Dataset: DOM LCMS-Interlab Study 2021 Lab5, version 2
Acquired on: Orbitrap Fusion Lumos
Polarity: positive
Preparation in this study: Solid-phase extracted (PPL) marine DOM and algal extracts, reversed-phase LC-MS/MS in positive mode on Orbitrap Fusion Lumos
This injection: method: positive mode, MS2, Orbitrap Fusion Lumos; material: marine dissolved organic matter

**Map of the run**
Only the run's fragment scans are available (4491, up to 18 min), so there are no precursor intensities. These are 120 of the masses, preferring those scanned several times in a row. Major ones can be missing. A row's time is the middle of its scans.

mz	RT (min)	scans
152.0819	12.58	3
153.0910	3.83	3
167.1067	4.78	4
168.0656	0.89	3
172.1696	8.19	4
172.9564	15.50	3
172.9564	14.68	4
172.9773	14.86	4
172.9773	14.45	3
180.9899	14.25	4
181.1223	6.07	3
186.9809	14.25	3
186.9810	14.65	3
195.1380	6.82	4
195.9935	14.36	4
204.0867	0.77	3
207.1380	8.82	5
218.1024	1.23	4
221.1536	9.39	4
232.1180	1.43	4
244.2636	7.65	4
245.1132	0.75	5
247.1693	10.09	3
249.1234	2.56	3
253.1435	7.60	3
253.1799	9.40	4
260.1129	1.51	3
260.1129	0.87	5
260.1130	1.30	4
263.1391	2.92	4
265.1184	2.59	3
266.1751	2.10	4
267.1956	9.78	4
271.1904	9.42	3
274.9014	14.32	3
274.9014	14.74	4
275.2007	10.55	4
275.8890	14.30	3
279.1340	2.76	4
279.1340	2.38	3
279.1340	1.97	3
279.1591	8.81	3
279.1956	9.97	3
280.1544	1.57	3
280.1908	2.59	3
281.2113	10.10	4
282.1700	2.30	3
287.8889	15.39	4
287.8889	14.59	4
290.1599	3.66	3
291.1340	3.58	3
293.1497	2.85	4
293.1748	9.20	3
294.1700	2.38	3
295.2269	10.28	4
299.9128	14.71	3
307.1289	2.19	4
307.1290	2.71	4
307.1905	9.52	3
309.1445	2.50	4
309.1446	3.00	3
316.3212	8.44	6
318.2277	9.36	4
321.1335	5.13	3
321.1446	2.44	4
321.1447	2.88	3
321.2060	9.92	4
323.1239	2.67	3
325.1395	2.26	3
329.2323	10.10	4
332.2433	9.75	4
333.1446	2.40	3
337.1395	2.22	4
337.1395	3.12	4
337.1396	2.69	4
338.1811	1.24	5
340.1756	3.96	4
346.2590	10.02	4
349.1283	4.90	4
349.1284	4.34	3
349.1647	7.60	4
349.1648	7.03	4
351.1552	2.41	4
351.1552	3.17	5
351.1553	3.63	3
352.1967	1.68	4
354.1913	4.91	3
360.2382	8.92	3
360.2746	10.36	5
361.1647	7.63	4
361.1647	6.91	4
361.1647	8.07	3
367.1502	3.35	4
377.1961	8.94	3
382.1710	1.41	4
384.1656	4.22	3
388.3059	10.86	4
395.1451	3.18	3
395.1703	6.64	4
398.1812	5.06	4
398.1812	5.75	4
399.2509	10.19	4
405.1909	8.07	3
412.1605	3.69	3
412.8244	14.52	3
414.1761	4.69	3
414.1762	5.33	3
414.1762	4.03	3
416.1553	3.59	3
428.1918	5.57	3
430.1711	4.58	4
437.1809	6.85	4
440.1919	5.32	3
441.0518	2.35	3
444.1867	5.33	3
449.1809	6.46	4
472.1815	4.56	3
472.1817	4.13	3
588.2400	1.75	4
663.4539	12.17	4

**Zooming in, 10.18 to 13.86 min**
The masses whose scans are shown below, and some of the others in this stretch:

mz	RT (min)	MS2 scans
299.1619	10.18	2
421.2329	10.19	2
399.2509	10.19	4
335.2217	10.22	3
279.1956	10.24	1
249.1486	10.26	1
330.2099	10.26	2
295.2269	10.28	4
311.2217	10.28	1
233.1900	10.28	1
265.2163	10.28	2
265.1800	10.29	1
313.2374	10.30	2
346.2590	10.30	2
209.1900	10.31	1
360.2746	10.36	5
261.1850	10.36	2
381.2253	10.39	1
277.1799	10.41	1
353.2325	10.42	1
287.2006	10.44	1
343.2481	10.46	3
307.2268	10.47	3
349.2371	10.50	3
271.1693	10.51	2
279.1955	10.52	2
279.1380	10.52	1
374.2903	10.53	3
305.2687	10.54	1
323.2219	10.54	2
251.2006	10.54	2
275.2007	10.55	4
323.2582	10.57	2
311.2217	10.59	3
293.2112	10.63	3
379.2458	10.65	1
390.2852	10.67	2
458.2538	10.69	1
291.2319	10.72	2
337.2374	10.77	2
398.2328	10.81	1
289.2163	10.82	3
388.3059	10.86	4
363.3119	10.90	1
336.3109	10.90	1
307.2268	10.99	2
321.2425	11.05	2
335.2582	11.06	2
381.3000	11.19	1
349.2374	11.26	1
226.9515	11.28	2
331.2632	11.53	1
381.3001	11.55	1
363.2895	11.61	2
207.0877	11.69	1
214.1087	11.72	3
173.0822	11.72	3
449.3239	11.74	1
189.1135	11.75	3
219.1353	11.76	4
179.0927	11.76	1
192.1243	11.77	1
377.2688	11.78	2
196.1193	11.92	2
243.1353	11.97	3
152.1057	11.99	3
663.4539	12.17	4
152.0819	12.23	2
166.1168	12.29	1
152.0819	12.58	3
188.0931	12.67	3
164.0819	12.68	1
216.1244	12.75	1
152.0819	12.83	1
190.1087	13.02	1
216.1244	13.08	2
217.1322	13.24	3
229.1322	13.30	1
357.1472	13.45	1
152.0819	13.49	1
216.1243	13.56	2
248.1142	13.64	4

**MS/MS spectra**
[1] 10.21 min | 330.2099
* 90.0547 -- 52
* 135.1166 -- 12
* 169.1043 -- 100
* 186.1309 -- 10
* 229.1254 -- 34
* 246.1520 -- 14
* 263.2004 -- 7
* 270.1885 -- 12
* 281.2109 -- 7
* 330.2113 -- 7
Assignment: Likely formula C17H31NO3S ([M+H]+, ion C17H32NO3S+). Confidence 0.92.

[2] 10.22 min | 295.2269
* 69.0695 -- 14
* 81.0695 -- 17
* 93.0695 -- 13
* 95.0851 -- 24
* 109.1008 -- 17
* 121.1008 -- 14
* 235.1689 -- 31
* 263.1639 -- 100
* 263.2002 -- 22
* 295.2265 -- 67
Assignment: Precursor loses CH4O to 263.2002. Composition C18H31O3+; not identified further. Confidence 1.00.

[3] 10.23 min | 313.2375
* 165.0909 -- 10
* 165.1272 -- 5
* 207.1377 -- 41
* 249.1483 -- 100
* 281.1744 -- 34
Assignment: Composition C18H33O4+; not identified further. This scan alone may not settle the call. Much of the strong signal is not assigned to this ion.

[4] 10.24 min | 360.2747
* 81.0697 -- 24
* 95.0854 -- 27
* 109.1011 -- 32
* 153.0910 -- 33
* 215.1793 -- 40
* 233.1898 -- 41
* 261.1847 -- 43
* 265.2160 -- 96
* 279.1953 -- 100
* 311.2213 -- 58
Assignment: Composition C19H38NO5+; not identified further. Confidence 1.00.

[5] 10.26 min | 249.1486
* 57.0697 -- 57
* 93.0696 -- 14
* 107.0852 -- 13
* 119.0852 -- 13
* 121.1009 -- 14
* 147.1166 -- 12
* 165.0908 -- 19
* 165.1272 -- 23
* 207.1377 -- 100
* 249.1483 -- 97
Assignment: Composition C15H21O3+; not identified further. Confidence 1.00.

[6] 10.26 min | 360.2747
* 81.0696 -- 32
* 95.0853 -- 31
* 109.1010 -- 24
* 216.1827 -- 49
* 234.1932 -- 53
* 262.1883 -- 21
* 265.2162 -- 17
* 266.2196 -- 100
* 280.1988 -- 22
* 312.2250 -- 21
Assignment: Likely formula C19H34O5 ([M+NH4]+, ion C19H38NO5+). Much of the strong signal is not assigned to this ion.

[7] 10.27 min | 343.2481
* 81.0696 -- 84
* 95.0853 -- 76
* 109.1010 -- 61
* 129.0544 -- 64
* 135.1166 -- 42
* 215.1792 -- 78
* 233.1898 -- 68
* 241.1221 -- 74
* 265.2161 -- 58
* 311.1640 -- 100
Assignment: Likely formula C19H34O5 ([M+H]+, ion C19H35O5+). Confidence 0.93. Likely class: Fatty Acyls.

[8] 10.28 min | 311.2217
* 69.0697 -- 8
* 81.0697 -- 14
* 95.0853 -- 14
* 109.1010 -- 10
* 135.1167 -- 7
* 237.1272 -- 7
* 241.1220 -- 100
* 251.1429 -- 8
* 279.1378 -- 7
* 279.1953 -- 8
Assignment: Composition C18H31O4+; not identified further.

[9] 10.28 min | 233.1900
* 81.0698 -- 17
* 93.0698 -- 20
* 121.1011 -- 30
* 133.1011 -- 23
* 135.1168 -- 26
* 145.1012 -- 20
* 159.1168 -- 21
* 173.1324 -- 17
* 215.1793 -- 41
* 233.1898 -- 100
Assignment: Composition C16H25O+; not identified further. Confidence 1.00.

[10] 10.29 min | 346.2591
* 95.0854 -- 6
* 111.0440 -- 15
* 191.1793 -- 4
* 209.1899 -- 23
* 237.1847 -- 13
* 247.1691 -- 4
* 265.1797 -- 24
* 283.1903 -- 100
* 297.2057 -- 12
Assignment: Likely formula C18H32O5 ([M+NH4]+, ion C18H36NO5+). Confidence 0.99.

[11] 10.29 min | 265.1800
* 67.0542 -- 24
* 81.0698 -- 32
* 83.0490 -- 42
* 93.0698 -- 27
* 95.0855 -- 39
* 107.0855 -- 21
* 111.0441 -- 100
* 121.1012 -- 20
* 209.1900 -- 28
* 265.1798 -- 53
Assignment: Composition C16H25O3+; not identified further. Confidence 0.99.

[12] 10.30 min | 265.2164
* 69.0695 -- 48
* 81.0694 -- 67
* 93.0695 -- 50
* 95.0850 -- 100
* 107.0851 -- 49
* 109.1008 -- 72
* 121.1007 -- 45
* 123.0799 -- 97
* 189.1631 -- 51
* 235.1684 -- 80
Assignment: Composition C17H29O2+; not identified further. Confidence 1.00.

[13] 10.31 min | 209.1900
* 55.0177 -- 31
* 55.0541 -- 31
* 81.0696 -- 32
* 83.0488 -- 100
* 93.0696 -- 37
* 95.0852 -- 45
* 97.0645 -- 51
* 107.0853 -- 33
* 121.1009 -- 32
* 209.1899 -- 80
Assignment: Composition C14H25O+; not identified further. Confidence 1.00.

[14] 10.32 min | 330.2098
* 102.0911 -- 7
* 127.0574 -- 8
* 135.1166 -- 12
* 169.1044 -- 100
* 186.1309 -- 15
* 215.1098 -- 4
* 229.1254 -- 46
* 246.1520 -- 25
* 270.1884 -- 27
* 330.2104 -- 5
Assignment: Likely formula C17H31NO3S ([M+H]+, ion C17H32NO3S+). Confidence 0.92. Likely class: Carboxylic acids and derivatives.

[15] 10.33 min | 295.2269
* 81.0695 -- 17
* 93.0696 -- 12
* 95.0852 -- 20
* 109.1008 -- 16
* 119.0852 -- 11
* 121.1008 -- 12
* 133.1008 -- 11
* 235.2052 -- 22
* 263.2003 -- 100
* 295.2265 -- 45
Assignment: Composition C18H31O3+; not identified further. Confidence 1.00.

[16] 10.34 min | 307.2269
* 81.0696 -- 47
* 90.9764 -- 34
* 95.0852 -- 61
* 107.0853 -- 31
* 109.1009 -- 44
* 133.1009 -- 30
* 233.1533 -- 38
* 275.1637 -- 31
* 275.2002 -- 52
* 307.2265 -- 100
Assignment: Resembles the [M+H-H2O]+ spectrum of 2-Methyl-6-methylidene-9-propan-2-yl-11-oxatricyclo[6.2.1.01,5]undecan-8-ol (C=C1CC2(O)OC3(CC2C(C)C)C(C)CCC13, m/z 219.1743); the precursor differs by +C4H8O2. Ion formula C19H31O3+. The formula is firmer than the structure.

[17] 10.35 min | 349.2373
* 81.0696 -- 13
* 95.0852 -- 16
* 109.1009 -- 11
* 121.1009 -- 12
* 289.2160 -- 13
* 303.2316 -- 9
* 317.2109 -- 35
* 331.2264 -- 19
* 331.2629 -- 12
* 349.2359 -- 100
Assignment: Composition C21H33O4+; not identified further. Confidence 1.00.

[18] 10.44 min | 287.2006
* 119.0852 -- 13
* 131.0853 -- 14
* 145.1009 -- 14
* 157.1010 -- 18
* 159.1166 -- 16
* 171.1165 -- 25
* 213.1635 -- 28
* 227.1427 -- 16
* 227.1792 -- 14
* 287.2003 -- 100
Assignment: Composition C19H27O2+; not identified further. Confidence 1.00.

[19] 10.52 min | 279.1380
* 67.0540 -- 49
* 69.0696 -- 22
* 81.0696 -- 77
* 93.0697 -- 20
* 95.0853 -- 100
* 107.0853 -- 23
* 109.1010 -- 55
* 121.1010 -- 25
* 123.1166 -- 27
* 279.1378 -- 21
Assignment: Composition C19H19O2+; not identified further. Confidence 0.98.

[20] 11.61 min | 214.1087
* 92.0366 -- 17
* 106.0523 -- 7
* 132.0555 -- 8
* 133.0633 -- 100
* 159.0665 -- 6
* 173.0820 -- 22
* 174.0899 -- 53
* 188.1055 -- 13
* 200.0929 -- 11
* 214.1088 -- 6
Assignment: Composition C11H12N5+; not identified further. Confidence 0.96.

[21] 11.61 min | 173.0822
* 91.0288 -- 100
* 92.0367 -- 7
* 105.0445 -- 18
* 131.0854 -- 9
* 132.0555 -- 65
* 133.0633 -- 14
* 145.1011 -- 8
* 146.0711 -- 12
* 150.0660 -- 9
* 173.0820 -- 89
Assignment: Composition C9H9N4+; not identified further. Confidence 0.96.

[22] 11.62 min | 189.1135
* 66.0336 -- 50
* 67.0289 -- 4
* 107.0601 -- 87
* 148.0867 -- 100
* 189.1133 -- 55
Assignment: Composition C10H13N4+; not identified further. Confidence 1.00.

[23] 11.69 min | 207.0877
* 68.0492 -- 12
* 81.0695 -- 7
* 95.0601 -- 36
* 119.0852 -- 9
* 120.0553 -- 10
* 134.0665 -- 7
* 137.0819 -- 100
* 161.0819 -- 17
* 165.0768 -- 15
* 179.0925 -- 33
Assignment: Composition C9H11N4O2+; not identified further. Confidence 0.99.

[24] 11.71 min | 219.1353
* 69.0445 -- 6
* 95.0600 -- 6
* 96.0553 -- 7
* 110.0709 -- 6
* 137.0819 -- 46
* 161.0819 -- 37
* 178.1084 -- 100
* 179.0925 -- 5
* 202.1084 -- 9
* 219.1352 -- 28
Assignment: Composition C10H15N6+; not identified further. Confidence 1.00.

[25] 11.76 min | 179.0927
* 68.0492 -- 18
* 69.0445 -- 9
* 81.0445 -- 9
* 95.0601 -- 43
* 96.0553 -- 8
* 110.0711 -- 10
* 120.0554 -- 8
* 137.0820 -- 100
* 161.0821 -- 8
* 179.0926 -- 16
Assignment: Composition C8H11N4O+; not identified further. Confidence 1.00.

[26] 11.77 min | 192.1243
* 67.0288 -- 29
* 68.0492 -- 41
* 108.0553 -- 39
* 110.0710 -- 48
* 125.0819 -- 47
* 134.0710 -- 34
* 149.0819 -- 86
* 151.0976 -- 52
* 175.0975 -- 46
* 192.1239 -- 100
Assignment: Composition C9H14N5+; not identified further. Confidence 1.00.

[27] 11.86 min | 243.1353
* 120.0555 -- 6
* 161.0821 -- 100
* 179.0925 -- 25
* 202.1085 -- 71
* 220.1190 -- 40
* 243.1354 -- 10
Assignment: Composition C12H15N6+; not identified further. Another ion of the same compound would help confirm this. Confidence 0.98.

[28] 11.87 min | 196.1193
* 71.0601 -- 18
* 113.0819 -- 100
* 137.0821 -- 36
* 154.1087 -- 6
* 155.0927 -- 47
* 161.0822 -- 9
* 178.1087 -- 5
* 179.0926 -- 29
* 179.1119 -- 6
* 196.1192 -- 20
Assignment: Composition C8H14N5O+; not identified further. Confidence 0.99.

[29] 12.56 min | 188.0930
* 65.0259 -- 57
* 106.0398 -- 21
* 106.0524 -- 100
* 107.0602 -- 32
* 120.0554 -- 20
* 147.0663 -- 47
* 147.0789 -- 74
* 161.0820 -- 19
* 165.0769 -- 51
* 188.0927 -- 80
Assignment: Composition C9H10N5+; not identified further. Confidence 0.98.

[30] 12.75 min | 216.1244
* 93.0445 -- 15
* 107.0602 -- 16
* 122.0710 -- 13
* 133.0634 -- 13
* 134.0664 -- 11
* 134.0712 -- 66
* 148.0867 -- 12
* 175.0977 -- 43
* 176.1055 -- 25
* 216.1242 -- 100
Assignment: Composition C11H14N5+; not identified further. Confidence 0.98.

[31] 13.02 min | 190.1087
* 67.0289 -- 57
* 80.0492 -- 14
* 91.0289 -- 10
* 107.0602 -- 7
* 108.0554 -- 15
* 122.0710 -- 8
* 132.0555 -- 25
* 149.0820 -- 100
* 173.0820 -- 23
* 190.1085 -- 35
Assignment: Composition C9H12N5+; not identified further. Confidence 0.99.

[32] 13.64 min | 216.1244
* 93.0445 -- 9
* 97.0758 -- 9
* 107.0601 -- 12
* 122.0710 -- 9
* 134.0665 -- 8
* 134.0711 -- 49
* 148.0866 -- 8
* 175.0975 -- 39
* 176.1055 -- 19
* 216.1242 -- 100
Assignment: Composition C11H14N5+; not identified further. Confidence 0.98.

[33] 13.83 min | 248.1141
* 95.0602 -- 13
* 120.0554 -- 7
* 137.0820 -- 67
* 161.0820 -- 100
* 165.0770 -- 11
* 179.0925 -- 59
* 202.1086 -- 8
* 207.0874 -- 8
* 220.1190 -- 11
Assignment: Precursor loses CO to 220.1190. Ion formula probably C11H14N5O2+. Confidence 0.61.

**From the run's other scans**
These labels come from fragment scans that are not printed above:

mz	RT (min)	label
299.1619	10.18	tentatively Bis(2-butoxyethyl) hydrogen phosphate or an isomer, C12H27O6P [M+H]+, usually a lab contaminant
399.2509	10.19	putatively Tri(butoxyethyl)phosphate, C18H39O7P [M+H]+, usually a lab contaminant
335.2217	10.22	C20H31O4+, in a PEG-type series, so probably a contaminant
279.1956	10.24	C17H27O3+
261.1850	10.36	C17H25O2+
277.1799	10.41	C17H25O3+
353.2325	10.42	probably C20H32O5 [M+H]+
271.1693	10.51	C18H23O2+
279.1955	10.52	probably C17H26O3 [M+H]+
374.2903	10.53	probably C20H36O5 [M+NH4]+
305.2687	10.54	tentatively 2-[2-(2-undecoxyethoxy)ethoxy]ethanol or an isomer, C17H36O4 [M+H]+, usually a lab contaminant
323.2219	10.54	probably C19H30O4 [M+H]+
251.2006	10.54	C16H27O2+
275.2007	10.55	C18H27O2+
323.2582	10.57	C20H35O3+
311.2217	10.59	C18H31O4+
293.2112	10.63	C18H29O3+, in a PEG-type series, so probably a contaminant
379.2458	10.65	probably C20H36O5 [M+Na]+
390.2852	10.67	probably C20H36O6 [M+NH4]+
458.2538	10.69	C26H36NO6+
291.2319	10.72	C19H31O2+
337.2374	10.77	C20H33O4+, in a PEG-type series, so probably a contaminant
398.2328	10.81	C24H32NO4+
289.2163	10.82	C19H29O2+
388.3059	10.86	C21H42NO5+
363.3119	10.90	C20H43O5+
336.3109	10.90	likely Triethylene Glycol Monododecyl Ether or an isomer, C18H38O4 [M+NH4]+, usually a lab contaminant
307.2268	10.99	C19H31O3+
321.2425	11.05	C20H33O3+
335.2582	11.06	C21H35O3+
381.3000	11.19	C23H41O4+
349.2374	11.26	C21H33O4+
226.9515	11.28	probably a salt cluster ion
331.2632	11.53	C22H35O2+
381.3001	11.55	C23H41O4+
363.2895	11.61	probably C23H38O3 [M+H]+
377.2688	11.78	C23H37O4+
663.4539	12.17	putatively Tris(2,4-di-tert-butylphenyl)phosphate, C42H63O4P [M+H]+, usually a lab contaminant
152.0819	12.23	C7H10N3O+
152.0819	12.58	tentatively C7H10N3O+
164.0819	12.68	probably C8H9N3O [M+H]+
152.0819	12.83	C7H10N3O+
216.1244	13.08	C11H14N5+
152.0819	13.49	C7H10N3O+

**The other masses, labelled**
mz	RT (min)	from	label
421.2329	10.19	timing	probably [M+Na]+ of the molecule that gives 399.2509 (putatively Tri(butoxyethyl)phosphate), usually a lab contaminant
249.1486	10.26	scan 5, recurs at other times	C15H21O3+ (perhaps background, or a peak's tail)
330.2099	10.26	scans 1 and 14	probably C17H31NO3S [M+H]+
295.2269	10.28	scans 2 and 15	C18H31O3+
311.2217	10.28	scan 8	probably C18H31O4+
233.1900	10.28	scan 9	C16H25O+
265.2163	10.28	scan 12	C17H29O2+
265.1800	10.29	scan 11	C16H25O3+
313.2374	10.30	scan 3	probably C18H33O4+ (the spectrum may be mixed)
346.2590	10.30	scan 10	probably C18H32O5 [M+NH4]+
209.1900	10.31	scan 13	C14H25O+
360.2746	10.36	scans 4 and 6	probably C19H34O5 [M+NH4]+ (the spectrum may be mixed)
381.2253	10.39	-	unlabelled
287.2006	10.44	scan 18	C19H27O2+
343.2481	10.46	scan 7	probably C19H34O5 [M+H]+
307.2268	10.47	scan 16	C19H31O3+
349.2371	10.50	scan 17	C21H33O4+
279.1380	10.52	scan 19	C19H19O2+
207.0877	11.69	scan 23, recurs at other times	C9H11N4O2+ (perhaps background, or a peak's tail)
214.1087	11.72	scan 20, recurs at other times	C11H12N5+ (perhaps background, or a peak's tail)
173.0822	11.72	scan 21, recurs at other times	C9H9N4+ (perhaps background, or a peak's tail)
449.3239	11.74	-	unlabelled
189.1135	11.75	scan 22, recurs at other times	C10H13N4+ (perhaps background, or a peak's tail)
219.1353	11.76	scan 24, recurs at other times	C10H15N6+ (perhaps background, or a peak's tail)
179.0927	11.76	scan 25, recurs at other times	C8H11N4O+ (perhaps background, or a peak's tail)
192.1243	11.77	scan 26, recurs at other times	C9H14N5+ (perhaps background, or a peak's tail)
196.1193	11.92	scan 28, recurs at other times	C8H14N5O+ (perhaps background, or a peak's tail)
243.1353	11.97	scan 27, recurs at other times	probably C12H15N6+ (perhaps background, or a peak's tail)
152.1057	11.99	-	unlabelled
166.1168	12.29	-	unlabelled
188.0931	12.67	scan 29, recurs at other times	C9H10N5+ (perhaps background, or a peak's tail)
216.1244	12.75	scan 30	C11H14N5+
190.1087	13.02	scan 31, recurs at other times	C9H12N5+ (perhaps background, or a peak's tail)
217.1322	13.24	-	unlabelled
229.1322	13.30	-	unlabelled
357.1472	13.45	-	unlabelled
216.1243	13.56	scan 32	C11H14N5+
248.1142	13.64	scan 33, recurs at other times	tentatively C11H14N5O2+ (perhaps background, or a peak's tail)

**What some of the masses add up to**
- At 10.19 min, 2 masses probably come from one molecule, putatively Tri(butoxyethyl)phosphate (C18H39O7P), usually a lab contaminant: 399.2509 [M+H]+ and 421.2329 [M+Na]+.